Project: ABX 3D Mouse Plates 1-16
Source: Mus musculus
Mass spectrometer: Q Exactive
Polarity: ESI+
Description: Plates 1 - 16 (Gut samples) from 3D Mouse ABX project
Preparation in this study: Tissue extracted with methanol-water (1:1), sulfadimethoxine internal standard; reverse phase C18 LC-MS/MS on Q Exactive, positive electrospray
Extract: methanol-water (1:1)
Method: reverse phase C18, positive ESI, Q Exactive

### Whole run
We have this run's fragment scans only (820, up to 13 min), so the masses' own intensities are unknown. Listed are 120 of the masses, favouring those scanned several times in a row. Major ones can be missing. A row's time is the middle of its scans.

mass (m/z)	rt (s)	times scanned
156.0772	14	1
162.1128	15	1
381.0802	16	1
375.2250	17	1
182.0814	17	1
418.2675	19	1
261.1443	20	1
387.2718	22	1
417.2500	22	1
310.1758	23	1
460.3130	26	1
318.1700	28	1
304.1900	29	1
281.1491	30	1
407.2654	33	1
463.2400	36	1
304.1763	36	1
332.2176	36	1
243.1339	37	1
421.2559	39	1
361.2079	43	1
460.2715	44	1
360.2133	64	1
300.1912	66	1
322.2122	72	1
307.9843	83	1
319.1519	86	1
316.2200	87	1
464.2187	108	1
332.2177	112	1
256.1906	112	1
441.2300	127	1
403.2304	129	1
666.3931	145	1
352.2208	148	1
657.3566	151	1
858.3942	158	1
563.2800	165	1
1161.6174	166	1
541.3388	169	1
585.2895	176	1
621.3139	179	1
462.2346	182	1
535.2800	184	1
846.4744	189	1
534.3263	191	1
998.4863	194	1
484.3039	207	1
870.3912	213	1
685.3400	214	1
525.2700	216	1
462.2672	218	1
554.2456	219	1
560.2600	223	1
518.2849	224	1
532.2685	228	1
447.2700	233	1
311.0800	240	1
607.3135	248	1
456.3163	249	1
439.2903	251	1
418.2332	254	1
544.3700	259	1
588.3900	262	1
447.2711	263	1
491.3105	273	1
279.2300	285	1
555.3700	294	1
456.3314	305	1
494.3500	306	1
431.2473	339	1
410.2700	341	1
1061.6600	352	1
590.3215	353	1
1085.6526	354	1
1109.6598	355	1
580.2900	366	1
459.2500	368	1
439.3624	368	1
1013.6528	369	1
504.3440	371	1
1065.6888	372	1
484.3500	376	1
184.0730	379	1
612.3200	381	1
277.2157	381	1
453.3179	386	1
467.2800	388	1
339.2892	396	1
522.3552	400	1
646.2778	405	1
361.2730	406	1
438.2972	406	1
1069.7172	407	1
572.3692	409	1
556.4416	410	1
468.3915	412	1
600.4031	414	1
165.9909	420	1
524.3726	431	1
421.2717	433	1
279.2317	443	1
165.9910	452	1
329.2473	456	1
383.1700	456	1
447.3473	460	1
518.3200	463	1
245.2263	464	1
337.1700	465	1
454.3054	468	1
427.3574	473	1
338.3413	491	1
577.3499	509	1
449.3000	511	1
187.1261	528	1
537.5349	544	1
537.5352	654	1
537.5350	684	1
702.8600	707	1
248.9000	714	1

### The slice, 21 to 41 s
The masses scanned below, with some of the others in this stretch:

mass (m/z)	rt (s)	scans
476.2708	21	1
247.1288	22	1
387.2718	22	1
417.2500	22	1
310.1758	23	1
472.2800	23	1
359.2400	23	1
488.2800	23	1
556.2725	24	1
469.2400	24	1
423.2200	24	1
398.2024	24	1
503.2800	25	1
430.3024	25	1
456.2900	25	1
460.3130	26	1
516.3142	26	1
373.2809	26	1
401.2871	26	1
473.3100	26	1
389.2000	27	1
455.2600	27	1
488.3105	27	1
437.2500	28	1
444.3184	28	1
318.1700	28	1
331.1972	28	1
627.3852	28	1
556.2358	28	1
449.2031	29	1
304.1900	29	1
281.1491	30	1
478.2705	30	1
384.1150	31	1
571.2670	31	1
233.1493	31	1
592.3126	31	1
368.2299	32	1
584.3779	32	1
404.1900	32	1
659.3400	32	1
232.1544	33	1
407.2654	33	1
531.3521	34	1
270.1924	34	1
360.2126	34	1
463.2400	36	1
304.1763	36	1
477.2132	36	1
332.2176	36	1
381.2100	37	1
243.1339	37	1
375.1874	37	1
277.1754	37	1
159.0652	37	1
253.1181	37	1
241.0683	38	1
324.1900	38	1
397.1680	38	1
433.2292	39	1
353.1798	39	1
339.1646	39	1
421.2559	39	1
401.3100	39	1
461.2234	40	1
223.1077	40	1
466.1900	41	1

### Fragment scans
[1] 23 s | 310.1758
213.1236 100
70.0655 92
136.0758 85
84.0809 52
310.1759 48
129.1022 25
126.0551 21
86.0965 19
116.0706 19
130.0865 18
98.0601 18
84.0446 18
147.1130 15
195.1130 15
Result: [M+H]+ of C15H23N3O4; probably Pro-Pro-Pro, O=C(O)C1CCCN1C(=O)C1CCCN1C(=O)C1CCCN1 or a near isomer. Likely class: Polypeptides.
Assigned peaks: m/z 70.0655 C4H8N+ | m/z 84.0446 C4H6NO+ | m/z 84.0809 C5H10N+ | m/z 86.0965 C5H12N+ | m/z 98.0601 C5H8NO+ | m/z 116.0706 C5H10NO2+ | m/z 126.0551 C6H8NO2+ | m/z 129.1022 C6H13N2O+ | m/z 130.0865 C6H12NO2+ | m/z 136.0758 C8H10NO+ | m/z 147.1130 C6H15N2O2+ | m/z 195.1130 C10H15N2O2+ | m/z 213.1236 C10H17N2O3+ loss of C5H7NO | m/z 310.1759 C15H24N3O4+ precursor

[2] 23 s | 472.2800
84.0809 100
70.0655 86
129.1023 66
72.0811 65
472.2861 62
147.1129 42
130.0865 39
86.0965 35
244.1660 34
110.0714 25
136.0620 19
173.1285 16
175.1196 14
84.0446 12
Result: Candidate ion formulas, none certain: C26H38N3O5+ 0.44. Small ions: 173.1285 C8H17N2O2+, 147.1129 C6H15N2O2+, 136.0620 C5H6N5+, 130.0865 C6H12NO2+, 129.1023 C6H13N2O+, 110.0714 C5H8N3+, 86.0965 C5H12N+, 84.0809 C5H10N+, 84.0446 C4H6NO+, 72.0811 C4H10N+, 70.0655 C4H8N+.

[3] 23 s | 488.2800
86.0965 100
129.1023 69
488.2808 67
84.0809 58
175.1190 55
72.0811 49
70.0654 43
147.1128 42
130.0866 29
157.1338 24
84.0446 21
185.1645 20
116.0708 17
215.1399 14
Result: Likely formula C20H37N7O7 ([M+H]+, ion C20H38N7O7+). A better scan would help confirm this.
Assigned peaks: m/z 70.0654 C4H8N+ | m/z 72.0811 C4H10N+ | m/z 84.0446 C4H6NO+ | m/z 84.0809 C5H10N+ | m/z 86.0965 C5H12N+ | m/z 116.0708 C5H10NO2+ | m/z 129.1023 C6H13N2O+ | m/z 130.0866 C6H12NO2+ | m/z 147.1128 C6H15N2O2+ | m/z 157.1338 C8H17N2O+ | m/z 175.1190 C6H15N4O2+ | m/z 185.1645 C10H21N2O+ | m/z 215.1399 C10H19N2O3+ | m/z 488.2808 C20H38N7O7+ precursor

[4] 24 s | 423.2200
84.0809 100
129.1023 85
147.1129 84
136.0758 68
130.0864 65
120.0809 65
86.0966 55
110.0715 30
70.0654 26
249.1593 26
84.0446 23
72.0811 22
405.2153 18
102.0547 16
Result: Candidate ion formulas, none certain: C15H31N6O8+ 0.13. Small ions: 147.1129 C6H15N2O2+, 136.0758 C8H10NO+, 130.0864 C6H12NO2+, 129.1023 C6H13N2O+, 120.0809 C8H10N+, 102.0547 C4H8NO2+, 86.0966 C5H12N+, 84.0809 C5H10N+, 84.0446 C4H6NO+, 72.0811 C4H10N+, 70.0654 C4H8N+.

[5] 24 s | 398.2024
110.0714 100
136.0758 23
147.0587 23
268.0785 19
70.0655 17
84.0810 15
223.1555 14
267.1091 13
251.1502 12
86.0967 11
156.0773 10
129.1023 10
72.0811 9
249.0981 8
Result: Likely formula C17H27N5O6 ([M+H]+, ion C17H28N5O6+). Likely class: Polypeptides.
Ranked candidates for C17H27N5O6 [M+H]+: CCC(C)C(NC(=O)C(CCC(=O)O)NC(=O)C(N)Cc1cnc[nH]1)C(=O)O (0.08) | CC(C)CC(NC(=O)C(CCC(=O)O)NC(=O)C(N)Cc1cnc[nH]1)C(=O)O (0.06) | something else (0.86)
Assigned peaks: m/z 70.0655 C4H8N+ | m/z 72.0811 C4H10N+ | m/z 84.0810 C5H10N+ | m/z 86.0967 C5H12N+ | m/z 110.0714 C5H8N3+ | m/z 129.1023 C6H13N2O+ | m/z 136.0758 C8H10NO+ | m/z 156.0773 C6H10N3O2+ | m/z 223.1555 C11H19N4O+ | m/z 249.0981 C11H13N4O3+ | m/z 267.1091 C11H15N4O4+

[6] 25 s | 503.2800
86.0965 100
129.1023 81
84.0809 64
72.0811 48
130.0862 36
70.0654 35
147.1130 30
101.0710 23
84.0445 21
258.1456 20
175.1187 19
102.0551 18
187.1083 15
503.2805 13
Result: Best ion formula, uncertain: C21H39N6O8+. Another ion of the same compound would help confirm this.
Assigned peaks: m/z 70.0654 C4H8N+ | m/z 72.0811 C4H10N+ | m/z 84.0445 C4H6NO+ | m/z 84.0809 C5H10N+ | m/z 86.0965 C5H12N+ | m/z 101.0710 C4H9N2O+ | m/z 102.0551 C4H8NO2+ | m/z 129.1023 C6H13N2O+ | m/z 130.0862 C6H12NO2+ | m/z 147.1130 C6H15N2O2+ | m/z 175.1187 C6H15N4O2+ | m/z 187.1083 C8H15N2O3+ | m/z 258.1456 C11H20N3O4+ | m/z 503.2805 C21H39N6O8+ precursor

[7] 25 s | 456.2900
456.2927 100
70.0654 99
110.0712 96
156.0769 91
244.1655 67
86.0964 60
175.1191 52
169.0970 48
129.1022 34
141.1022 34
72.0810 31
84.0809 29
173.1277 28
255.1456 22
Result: Small ions: 156.0769 C6H10N3O2+, 141.1022 C7H13N2O+, 129.1022 C6H13N2O+, 110.0712 C5H8N3+, 86.0964 C5H12N+, 84.0809 C5H10N+, 72.0810 C4H10N+, 70.0654 C4H8N+.

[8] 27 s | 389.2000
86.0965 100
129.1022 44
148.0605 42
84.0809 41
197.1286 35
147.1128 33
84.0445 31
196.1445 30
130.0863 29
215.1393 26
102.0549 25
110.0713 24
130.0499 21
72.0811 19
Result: Candidate ion formulas, none certain: C14H30N4NaO7+ 0.12. Small ions: 147.1128 C6H15N2O2+, 130.0863 C6H12NO2+, 130.0499 C5H8NO3+, 129.1022 C6H13N2O+, 110.0713 C5H8N3+, 102.0549 C4H8NO2+, 86.0965 C5H12N+, 84.0809 C5H10N+, 84.0445 C4H6NO+, 72.0811 C4H10N+.

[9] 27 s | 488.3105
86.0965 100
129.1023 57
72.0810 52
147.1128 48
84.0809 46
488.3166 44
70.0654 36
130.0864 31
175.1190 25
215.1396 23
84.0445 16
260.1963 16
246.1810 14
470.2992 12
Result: Likely formula C22H41N5O7 ([M+H]+, ion C22H42N5O7+). Likely class: Polypeptides.
Ranked candidates for C22H41N5O7 [M+H]+: CC(C)CC(NC(=O)C(N)CCC(=O)O)C(=O)NC(C(=O)NC(CCCCN)C(=O)O)C(C)C (in silico) (0.05) | CCC(C)C(NC(=O)C(N)CCC(=O)O)C(=O)NC(C(=O)NC(CCCCN)C(=O)O)C(C)C (in silico) (0.03) | CC(C)CC(N)C(=O)NC(CCC(=O)O)C(=O)NC(C(=O)NC(CCCCN)C(=O)O)C(C)C (in silico) (0.03) | something else (0.89)
Assigned peaks: m/z 70.0654 C4H8N+ | m/z 72.0810 C4H10N+ | m/z 84.0445 C4H6NO+ | m/z 84.0809 C5H10N+ | m/z 86.0965 C5H12N+ | m/z 129.1023 C6H13N2O+ | m/z 130.0864 C6H12NO2+ | m/z 147.1128 C6H15N2O2+ | m/z 175.1190 C6H15N4O2+ | m/z 215.1396 C10H19N2O3+ | m/z 246.1810 C11H24N3O3+ | m/z 260.1963 C12H26N3O3+ | m/z 470.2992 C22H40N5O6+ loss of H2O

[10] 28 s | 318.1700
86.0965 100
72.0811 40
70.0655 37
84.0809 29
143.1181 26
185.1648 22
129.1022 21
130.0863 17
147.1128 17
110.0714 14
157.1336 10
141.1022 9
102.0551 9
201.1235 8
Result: Small ions: 157.1336 C8H17N2O+, 147.1128 C6H15N2O2+, 143.1181 C7H15N2O+, 141.1022 C7H13N2O+, 130.0863 C6H12NO2+, 129.1022 C6H13N2O+, 110.0714 C5H8N3+, 102.0551 C4H8NO2+, 86.0965 C5H12N+, 84.0809 C5H10N+, 72.0811 C4H10N+, 70.0655 C4H8N+.

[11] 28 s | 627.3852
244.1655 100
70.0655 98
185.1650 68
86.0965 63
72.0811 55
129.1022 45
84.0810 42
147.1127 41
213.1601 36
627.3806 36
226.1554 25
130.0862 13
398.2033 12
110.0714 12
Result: Likely formula C28H50N8O8 ([M+H]+, ion C28H51N8O8+).
Assigned peaks: m/z 70.0655 C4H8N+ | m/z 72.0811 C4H10N+ | m/z 84.0810 C5H10N+ | m/z 86.0965 C5H12N+ | m/z 110.0714 C5H8N3+ | m/z 129.1022 C6H13N2O+ | m/z 130.0862 C6H12NO2+ | m/z 147.1127 C6H15N2O2+ | m/z 185.1650 C10H21N2O+ | m/z 213.1601 C11H21N2O2+ | m/z 226.1554 C11H20N3O2+ | m/z 244.1655 C11H22N3O3+ | m/z 398.2033 C17H28N5O6+ | m/z 627.3806 C28H51N8O8+ precursor

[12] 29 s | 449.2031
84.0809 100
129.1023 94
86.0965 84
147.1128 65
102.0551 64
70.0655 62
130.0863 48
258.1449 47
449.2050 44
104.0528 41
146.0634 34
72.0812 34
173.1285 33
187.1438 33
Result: Likely formula C18H32N4O7S ([M+H]+, ion C18H33N4O7S+).
Ranked candidates for C18H32N4O7S [M+H]+: CSCCC(NC(C)=O)C(=O)NC(CCC(=O)O)C(=O)NC(CCCCN)C(=O)O (in silico) (0.21) | something else (0.79)
Assigned peaks: m/z 70.0655 C4H8N+ | m/z 72.0812 C4H10N+ | m/z 84.0809 C5H10N+ | m/z 86.0965 C5H12N+ | m/z 102.0551 C4H8NO2+ | m/z 104.0528 C4H10NS+ | m/z 129.1023 C6H13N2O+ | m/z 130.0863 C6H12NO2+ | m/z 146.0634 C6H12NOS+ | m/z 147.1128 C6H15N2O2+ | m/z 173.1285 C8H17N2O2+ | m/z 187.1438 C9H19N2O2+ | m/z 258.1449 C11H20N3O4+ | m/z 449.2050 C18H33N4O7S+ precursor

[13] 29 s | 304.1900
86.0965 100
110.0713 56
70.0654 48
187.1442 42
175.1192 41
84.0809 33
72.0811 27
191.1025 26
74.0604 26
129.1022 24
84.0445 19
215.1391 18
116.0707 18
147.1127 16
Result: Small ions: 129.1022 C6H13N2O+, 116.0707 C5H10NO2+, 110.0713 C5H8N3+, 86.0965 C5H12N+, 84.0809 C5H10N+, 84.0445 C4H6NO+, 74.0604 C3H8NO+, 72.0811 C4H10N+, 70.0654 C4H8N+.

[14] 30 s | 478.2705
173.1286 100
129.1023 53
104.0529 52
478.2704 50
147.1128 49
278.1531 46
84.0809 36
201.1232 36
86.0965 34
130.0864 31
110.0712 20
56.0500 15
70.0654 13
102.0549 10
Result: Likely formula C20H39N5O6S ([M+H]+, ion C20H40N5O6S+). Likely class: Polypeptides.
Ranked candidates for C20H39N5O6S [M+H]+: CCC(C)C(NC(=O)C(N)CO)C(=O)NC(CCSC)C(=O)NC(CCCCN)C(=O)O (in silico) (0.06) | CSCCC(NC(=O)C(CC(C)C)NC(=O)C(N)CO)C(=O)NC(CCCCN)C(=O)O (in silico) (0.04) | something else (0.90)
Assigned peaks: m/z 56.0500 C3H6N+ | m/z 70.0654 C4H8N+ | m/z 84.0809 C5H10N+ | m/z 86.0965 C5H12N+ | m/z 102.0549 C4H8NO2+ | m/z 104.0529 C4H10NS+ | m/z 110.0712 C5H8N3+ | m/z 129.1023 C6H13N2O+ | m/z 130.0864 C6H12NO2+ | m/z 147.1128 C6H15N2O2+ | m/z 173.1286 C8H17N2O2+ | m/z 201.1232 C9H17N2O3+ | m/z 278.1531 C11H24N3O3S+ | m/z 478.2704 C20H40N5O6S+ precursor

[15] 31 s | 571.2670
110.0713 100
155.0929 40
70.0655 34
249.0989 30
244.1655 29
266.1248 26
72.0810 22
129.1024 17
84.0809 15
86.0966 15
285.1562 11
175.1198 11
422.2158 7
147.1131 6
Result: [M+H]+ of C23H38N8O7S; probably CSCCC(NC(=O)C(NC(=O)CNC(=O)C(CCC(N)=O)NC(=O)C(N)Cc1cnc[nH]1)C(C)C)C(=O)O or a near isomer.
Assigned peaks: m/z 70.0655 C4H8N+ | m/z 72.0810 C4H10N+ | m/z 84.0809 C5H10N+ | m/z 86.0966 C5H12N+ | m/z 110.0713 C5H8N3+ | m/z 129.1024 C6H13N2O+ | m/z 147.1131 C6H15N2O2+ | m/z 155.0929 C6H11N4O+ | m/z 175.1198 C6H15N4O2+ | m/z 244.1655 C11H22N3O3+ | m/z 249.0989 C11H13N4O3+

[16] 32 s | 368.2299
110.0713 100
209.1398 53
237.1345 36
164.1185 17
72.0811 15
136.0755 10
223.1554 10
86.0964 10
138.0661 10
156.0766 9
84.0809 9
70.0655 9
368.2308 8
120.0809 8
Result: Likely formula C17H29N5O4 ([M+H]+, ion C17H30N5O4+).
Ranked candidates for C17H29N5O4 [M+H]+: CCC(C)C(NC(=O)C(NC(=O)C(N)Cc1cnc[nH]1)C(C)C)C(=O)O (0.17) | CC(C)CC(NC(=O)C(NC(=O)C(N)Cc1cnc[nH]1)C(C)C)C(=O)O (0.06) | something else (0.77)
Assigned peaks: m/z 70.0655 C4H8N+ | m/z 72.0811 C4H10N+ | m/z 84.0809 C5H10N+ | m/z 86.0964 C5H12N+ | m/z 110.0713 C5H8N3+ | m/z 120.0809 C8H10N+ | m/z 136.0755 C8H10NO+ | m/z 138.0661 C6H8N3O+ | m/z 156.0766 C6H10N3O2+ | m/z 164.1185 C9H14N3+ | m/z 209.1398 C10H17N4O+ | m/z 223.1554 C11H19N4O+ | m/z 237.1345 C11H17N4O2+ | m/z 368.2308 C17H30N5O4+ precursor

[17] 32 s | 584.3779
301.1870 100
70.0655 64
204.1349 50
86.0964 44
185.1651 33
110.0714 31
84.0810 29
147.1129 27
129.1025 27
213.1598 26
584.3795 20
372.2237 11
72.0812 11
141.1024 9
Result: Likely formula C27H49N7O7 ([M+H]+, ion C27H50N7O7+). Likely class: Polypeptides.
Assigned peaks: m/z 70.0655 C4H8N+ | m/z 72.0812 C4H10N+ | m/z 84.0810 C5H10N+ | m/z 86.0964 C5H12N+ | m/z 110.0714 C5H8N3+ | m/z 129.1025 C6H13N2O+ | m/z 141.1024 C7H13N2O+ | m/z 147.1129 C6H15N2O2+ | m/z 185.1651 C10H21N2O+ | m/z 204.1349 C8H18N3O3+ | m/z 213.1598 C11H21N2O2+ | m/z 301.1870 C13H25N4O4+ | m/z 372.2237 C16H30N5O5+ | m/z 584.3795 C27H50N7O7+ precursor

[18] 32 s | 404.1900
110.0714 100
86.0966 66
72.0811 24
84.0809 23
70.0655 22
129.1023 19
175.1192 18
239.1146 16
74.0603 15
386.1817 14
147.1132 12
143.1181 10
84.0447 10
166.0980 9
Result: Small ions: 147.1132 C6H15N2O2+, 143.1181 C7H15N2O+, 129.1023 C6H13N2O+, 110.0714 C5H8N3+, 86.0966 C5H12N+, 84.0809 C5H10N+, 84.0447 C4H6NO+, 74.0603 C3H8NO+, 72.0811 C4H10N+, 70.0655 C4H8N+.

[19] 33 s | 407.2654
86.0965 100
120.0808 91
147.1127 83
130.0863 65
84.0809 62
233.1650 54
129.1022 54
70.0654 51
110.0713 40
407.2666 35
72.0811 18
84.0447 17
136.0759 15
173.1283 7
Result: Likely formula C21H34N4O4 ([M+H]+, ion C21H35N4O4+). Likely class: Polypeptides.
Ranked candidates for C21H34N4O4 [M+H]+: phenylalanylleucyllysine, CC(C)CC(NC(=O)C(N)Cc1ccccc1)C(=O)NC(CCCCN)C(=O)O (0.19) | FIK, CCC(C)C(NC(=O)C(N)Cc1ccccc1)C(=O)NC(CCCCN)C(=O)O (0.13) | leucylphenylalanyllysine, CC(C)CC(N)C(=O)NC(Cc1ccccc1)C(=O)NC(CCCCN)C(=O)O (0.03) | something else (0.65)
Assigned peaks: m/z 70.0654 C4H8N+ | m/z 72.0811 C4H10N+ | m/z 84.0447 C4H6NO+ | m/z 84.0809 C5H10N+ | m/z 86.0965 C5H12N+ | m/z 110.0713 C5H8N3+ | m/z 120.0808 C8H10N+ | m/z 129.1022 C6H13N2O+ | m/z 130.0863 C6H12NO2+ | m/z 136.0759 C8H10NO+ | m/z 147.1127 C6H15N2O2+ | m/z 173.1283 C8H17N2O2+ | m/z 233.1650 C14H21N2O+ | m/z 407.2666 C21H35N4O4+ precursor

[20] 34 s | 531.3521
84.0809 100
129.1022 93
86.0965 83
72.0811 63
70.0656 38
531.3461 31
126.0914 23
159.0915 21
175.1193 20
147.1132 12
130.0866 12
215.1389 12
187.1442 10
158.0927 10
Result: Likely formula C24H46N6O7 ([M+H]+, ion C24H47N6O7+). Likely class: Carboxylic acids and derivatives.
Assigned peaks: m/z 70.0656 C4H8N+ | m/z 72.0811 C4H10N+ | m/z 84.0809 C5H10N+ | m/z 86.0965 C5H12N+ | m/z 126.0914 C7H12NO+ | m/z 129.1022 C6H13N2O+ | m/z 130.0866 C6H12NO2+ | m/z 147.1132 C6H15N2O2+ | m/z 158.0927 C6H12N3O2+ | m/z 159.0915 C10H11N2+ | m/z 175.1193 C6H15N4O2+ | m/z 187.1442 C9H19N2O2+ | m/z 215.1389 C10H19N2O3+ | m/z 531.3461 C24H47N6O7+ precursor

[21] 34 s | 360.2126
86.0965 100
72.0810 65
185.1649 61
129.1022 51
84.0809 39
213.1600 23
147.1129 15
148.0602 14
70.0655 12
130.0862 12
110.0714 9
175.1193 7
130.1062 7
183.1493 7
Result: Likely formula C16H29N3O6 ([M+H]+, ion C16H30N3O6+). Likely class: Polypeptides.
Ranked candidates for C16H29N3O6 [M+H]+: Val-Ile-Glu, CCC(C)C(NC(=O)C(N)C(C)C)C(=O)NC(CCC(=O)O)C(=O)O (0.06) | Leu-Val-Glu, CC(C)CC(N)C(=O)NC(C(=O)NC(CCC(=O)O)C(=O)O)C(C)C (0.04) | Ile-Val-Glu, CCC(C)C(N)C(=O)NC(C(=O)NC(CCC(=O)O)C(=O)O)C(C)C (0.04) | something else (0.86)
Assigned peaks: m/z 70.0655 C4H8N+ | m/z 72.0810 C4H10N+ | m/z 84.0809 C5H10N+ | m/z 86.0965 C5H12N+ | m/z 110.0714 C5H8N3+ | m/z 129.1022 C6H13N2O+ | m/z 130.0862 C6H12NO2+ | m/z 147.1129 C6H15N2O2+ | m/z 148.0602 C5H10NO4+ | m/z 183.1493 C10H19N2O+ | m/z 185.1649 C10H21N2O+ | m/z 213.1600 C11H21N2O2+

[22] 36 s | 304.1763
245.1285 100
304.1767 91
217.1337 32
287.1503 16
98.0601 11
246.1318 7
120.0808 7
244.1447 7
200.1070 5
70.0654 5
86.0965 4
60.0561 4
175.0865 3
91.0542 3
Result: [M+H]+ of C15H21N5O2; probably N=C(N)NCCCC1NC(=O)C(Cc2ccccc2)NC1=O or a near isomer. Likely class: Carboxylic acids and derivatives.
Assigned peaks: m/z 70.0654 C4H8N+ | m/z 86.0965 C5H12N+ | m/z 98.0601 C5H8NO+ | m/z 120.0808 C8H10N+ | m/z 200.1070 C13H14NO+ | m/z 217.1337 C13H17N2O+ loss of C2H5N3O | m/z 244.1447 C14H18N3O+ loss of CH4N2O | m/z 245.1285 C14H17N2O2+ loss of CH5N3 | m/z 287.1503 C15H19N4O2+ loss of NH3 | m/z 304.1767 C15H22N5O2+ precursor

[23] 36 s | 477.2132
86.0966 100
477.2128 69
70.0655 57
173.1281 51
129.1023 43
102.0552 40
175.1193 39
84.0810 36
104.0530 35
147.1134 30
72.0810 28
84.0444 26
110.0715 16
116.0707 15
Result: Likely formula C18H32N6O7S ([M+H]+, ion C18H33N6O7S+). Likely class: Polypeptides. A better scan would help confirm this.
Assigned peaks: m/z 70.0655 C4H8N+ | m/z 72.0810 C4H10N+ | m/z 84.0444 C4H6NO+ | m/z 84.0810 C5H10N+ | m/z 86.0966 C5H12N+ | m/z 102.0552 C4H8NO2+ | m/z 104.0530 C4H10NS+ | m/z 110.0715 C5H8N3+ | m/z 116.0707 C5H10NO2+ | m/z 129.1023 C6H13N2O+ | m/z 147.1134 C6H15N2O2+ | m/z 173.1281 C8H17N2O2+ | m/z 175.1193 C6H15N4O2+ | m/z 477.2128 C18H33N6O7S+ precursor

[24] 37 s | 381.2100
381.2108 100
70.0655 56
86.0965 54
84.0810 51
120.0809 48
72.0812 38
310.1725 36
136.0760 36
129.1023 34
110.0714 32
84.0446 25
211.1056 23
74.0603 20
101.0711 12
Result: Best ion formula, uncertain: C16H30N4NaO5+. Another ion of the same compound would help confirm this.
Assigned peaks: m/z 70.0655 C4H8N+ | m/z 72.0812 C4H10N+ | m/z 74.0603 C3H8NO+ | m/z 84.0446 C4H6NO+ | m/z 84.0810 C5H10N+ | m/z 86.0965 C5H12N+ | m/z 101.0711 C4H9N2O+ | m/z 110.0714 C5H8N3+ | m/z 120.0809 C8H10N+ | m/z 129.1023 C6H13N2O+ | m/z 136.0760 C8H10NO+ | m/z 211.1056 C8H16N2NaO3+ | m/z 310.1725 C13H25N3NaO4+ loss of C3H5NO | m/z 381.2108 C16H30N4NaO5+ precursor

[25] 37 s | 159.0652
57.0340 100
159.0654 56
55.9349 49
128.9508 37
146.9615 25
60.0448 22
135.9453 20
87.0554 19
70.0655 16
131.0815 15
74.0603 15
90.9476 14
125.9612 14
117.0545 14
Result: Losses from the precursor: C2H2O to 117.0545. Small ions: 117.0545 C5H9O3+, 87.0554 C3H7N2O+, 57.0340 C3H5O+.

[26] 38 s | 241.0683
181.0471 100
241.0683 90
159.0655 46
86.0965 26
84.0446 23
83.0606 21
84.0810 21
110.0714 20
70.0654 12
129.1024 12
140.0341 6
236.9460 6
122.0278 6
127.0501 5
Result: Losses from the precursor: C2H4O2 to 181.0471. Small ions: 110.0714 C5H8N3+, 84.0446 C4H6NO+, 83.0606 C4H7N2+, 70.0654 C4H8N+.

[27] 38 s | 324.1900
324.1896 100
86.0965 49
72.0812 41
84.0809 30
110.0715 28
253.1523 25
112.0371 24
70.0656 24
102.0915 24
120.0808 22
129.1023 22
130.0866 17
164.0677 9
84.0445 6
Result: Best ion formula, uncertain: C14H27N3NaO4+.
Assigned peaks: m/z 70.0656 C4H8N+ | m/z 72.0812 C4H10N+ | m/z 84.0445 C4H6NO+ | m/z 84.0809 C5H10N+ | m/z 86.0965 C5H12N+ | m/z 102.0915 C5H12NO+ | m/z 110.0715 C5H8N3+ | m/z 112.0371 C3H7NNaO2+ | m/z 120.0808 C8H10N+ | m/z 129.1023 C6H13N2O+ | m/z 130.0866 C6H12NO2+ | m/z 164.0677 C7H11NNaO2+ | m/z 253.1523 C11H22N2NaO3+ loss of C3H5NO | m/z 324.1896 C14H27N3NaO4+ precursor

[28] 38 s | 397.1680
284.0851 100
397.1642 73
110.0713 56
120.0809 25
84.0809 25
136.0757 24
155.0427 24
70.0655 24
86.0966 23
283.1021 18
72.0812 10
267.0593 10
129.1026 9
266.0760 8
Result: Small ions: 136.0757 C8H10NO+, 129.1026 C6H13N2O+, 120.0809 C8H10N+, 110.0713 C5H8N3+, 86.0966 C5H12N+, 84.0809 C5H10N+, 72.0812 C4H10N+, 70.0655 C4H8N+.

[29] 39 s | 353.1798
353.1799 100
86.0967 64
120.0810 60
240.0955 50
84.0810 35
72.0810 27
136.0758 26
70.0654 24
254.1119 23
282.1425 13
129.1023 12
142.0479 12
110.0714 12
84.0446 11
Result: Small ions: 136.0758 C8H10NO+, 129.1023 C6H13N2O+, 120.0810 C8H10N+, 110.0714 C5H8N3+, 86.0967 C5H12N+, 84.0810 C5H10N+, 84.0446 C4H6NO+, 72.0810 C4H10N+, 70.0654 C4H8N+.

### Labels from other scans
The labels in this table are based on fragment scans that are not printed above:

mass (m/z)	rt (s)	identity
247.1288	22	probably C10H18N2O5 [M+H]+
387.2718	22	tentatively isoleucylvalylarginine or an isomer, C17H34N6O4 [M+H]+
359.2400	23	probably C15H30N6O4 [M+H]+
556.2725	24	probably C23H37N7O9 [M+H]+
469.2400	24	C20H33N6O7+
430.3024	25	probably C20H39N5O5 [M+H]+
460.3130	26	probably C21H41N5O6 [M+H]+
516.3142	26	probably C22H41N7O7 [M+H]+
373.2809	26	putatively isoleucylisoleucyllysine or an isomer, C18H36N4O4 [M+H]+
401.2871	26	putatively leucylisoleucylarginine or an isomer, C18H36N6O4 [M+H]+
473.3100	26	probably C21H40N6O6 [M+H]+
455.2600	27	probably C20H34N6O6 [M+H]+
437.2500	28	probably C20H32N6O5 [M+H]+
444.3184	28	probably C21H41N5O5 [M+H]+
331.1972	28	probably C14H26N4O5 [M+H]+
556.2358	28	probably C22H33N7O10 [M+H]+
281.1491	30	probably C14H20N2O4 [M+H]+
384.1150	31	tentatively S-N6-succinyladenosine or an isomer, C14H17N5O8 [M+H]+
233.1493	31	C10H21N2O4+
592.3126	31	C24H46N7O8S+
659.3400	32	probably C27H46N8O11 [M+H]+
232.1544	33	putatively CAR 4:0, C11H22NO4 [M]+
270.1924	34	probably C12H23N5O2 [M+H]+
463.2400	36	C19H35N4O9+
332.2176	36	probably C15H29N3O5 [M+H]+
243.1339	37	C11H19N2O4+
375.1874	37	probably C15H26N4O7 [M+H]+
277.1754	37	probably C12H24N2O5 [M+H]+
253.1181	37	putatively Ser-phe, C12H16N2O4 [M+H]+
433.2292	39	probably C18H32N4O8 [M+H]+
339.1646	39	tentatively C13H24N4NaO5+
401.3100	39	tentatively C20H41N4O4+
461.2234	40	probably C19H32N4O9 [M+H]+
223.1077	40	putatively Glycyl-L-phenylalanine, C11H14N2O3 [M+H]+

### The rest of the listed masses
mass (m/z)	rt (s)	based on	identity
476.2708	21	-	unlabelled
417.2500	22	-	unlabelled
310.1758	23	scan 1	likely Pro-Pro-Pro or an isomer, C15H23N3O4 [M+H]+
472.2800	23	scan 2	unlabelled
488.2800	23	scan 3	probably C20H37N7O7 [M+H]+
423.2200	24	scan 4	unlabelled
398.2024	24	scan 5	probably C17H27N5O6 [M+H]+
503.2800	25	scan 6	tentatively C21H39N6O8+
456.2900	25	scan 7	unlabelled
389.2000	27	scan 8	unlabelled
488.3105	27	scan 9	probably C22H41N5O7 [M+H]+
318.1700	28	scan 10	unlabelled
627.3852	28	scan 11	probably C28H50N8O8 [M+H]+
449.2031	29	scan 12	probably C18H32N4O7S [M+H]+
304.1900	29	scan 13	unlabelled
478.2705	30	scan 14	probably C20H39N5O6S [M+H]+
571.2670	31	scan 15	likely CSCCC(NC(=O)C(NC(=O)CNC(=O)C(CCC(N)=O)NC(=O)C(N)Cc1cnc[nH]1)C(C)C)C(=O)O or an isomer, C23H38N8O7S [M+H]+
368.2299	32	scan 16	probably C17H29N5O4 [M+H]+
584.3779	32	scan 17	probably C27H49N7O7 [M+H]+
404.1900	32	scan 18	unlabelled
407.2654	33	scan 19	probably C21H34N4O4 [M+H]+
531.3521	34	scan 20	probably C24H46N6O7 [M+H]+
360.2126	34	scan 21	probably C16H29N3O6 [M+H]+
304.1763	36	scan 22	likely N=C(N)NCCCC1NC(=O)C(Cc2ccccc2)NC1=O or an isomer, C15H21N5O2 [M+H]+
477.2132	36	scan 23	probably C18H32N6O7S [M+H]+
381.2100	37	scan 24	tentatively C16H30N4NaO5+
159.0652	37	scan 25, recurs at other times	unlabelled (perhaps background, or a peak's tail)
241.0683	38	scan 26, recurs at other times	unlabelled (perhaps background, or a peak's tail)
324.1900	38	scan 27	tentatively C14H27N3NaO4+
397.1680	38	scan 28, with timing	probably [M+Na]+ of the molecule that gives 375.1874 (C15H26N4O7)
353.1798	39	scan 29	unlabelled
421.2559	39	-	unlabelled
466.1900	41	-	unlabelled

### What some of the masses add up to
- At 37 s, 2 masses probably come from one molecule, C15H26N4O7: 375.1874 [M+H]+ and 397.1680 [M+Na]+.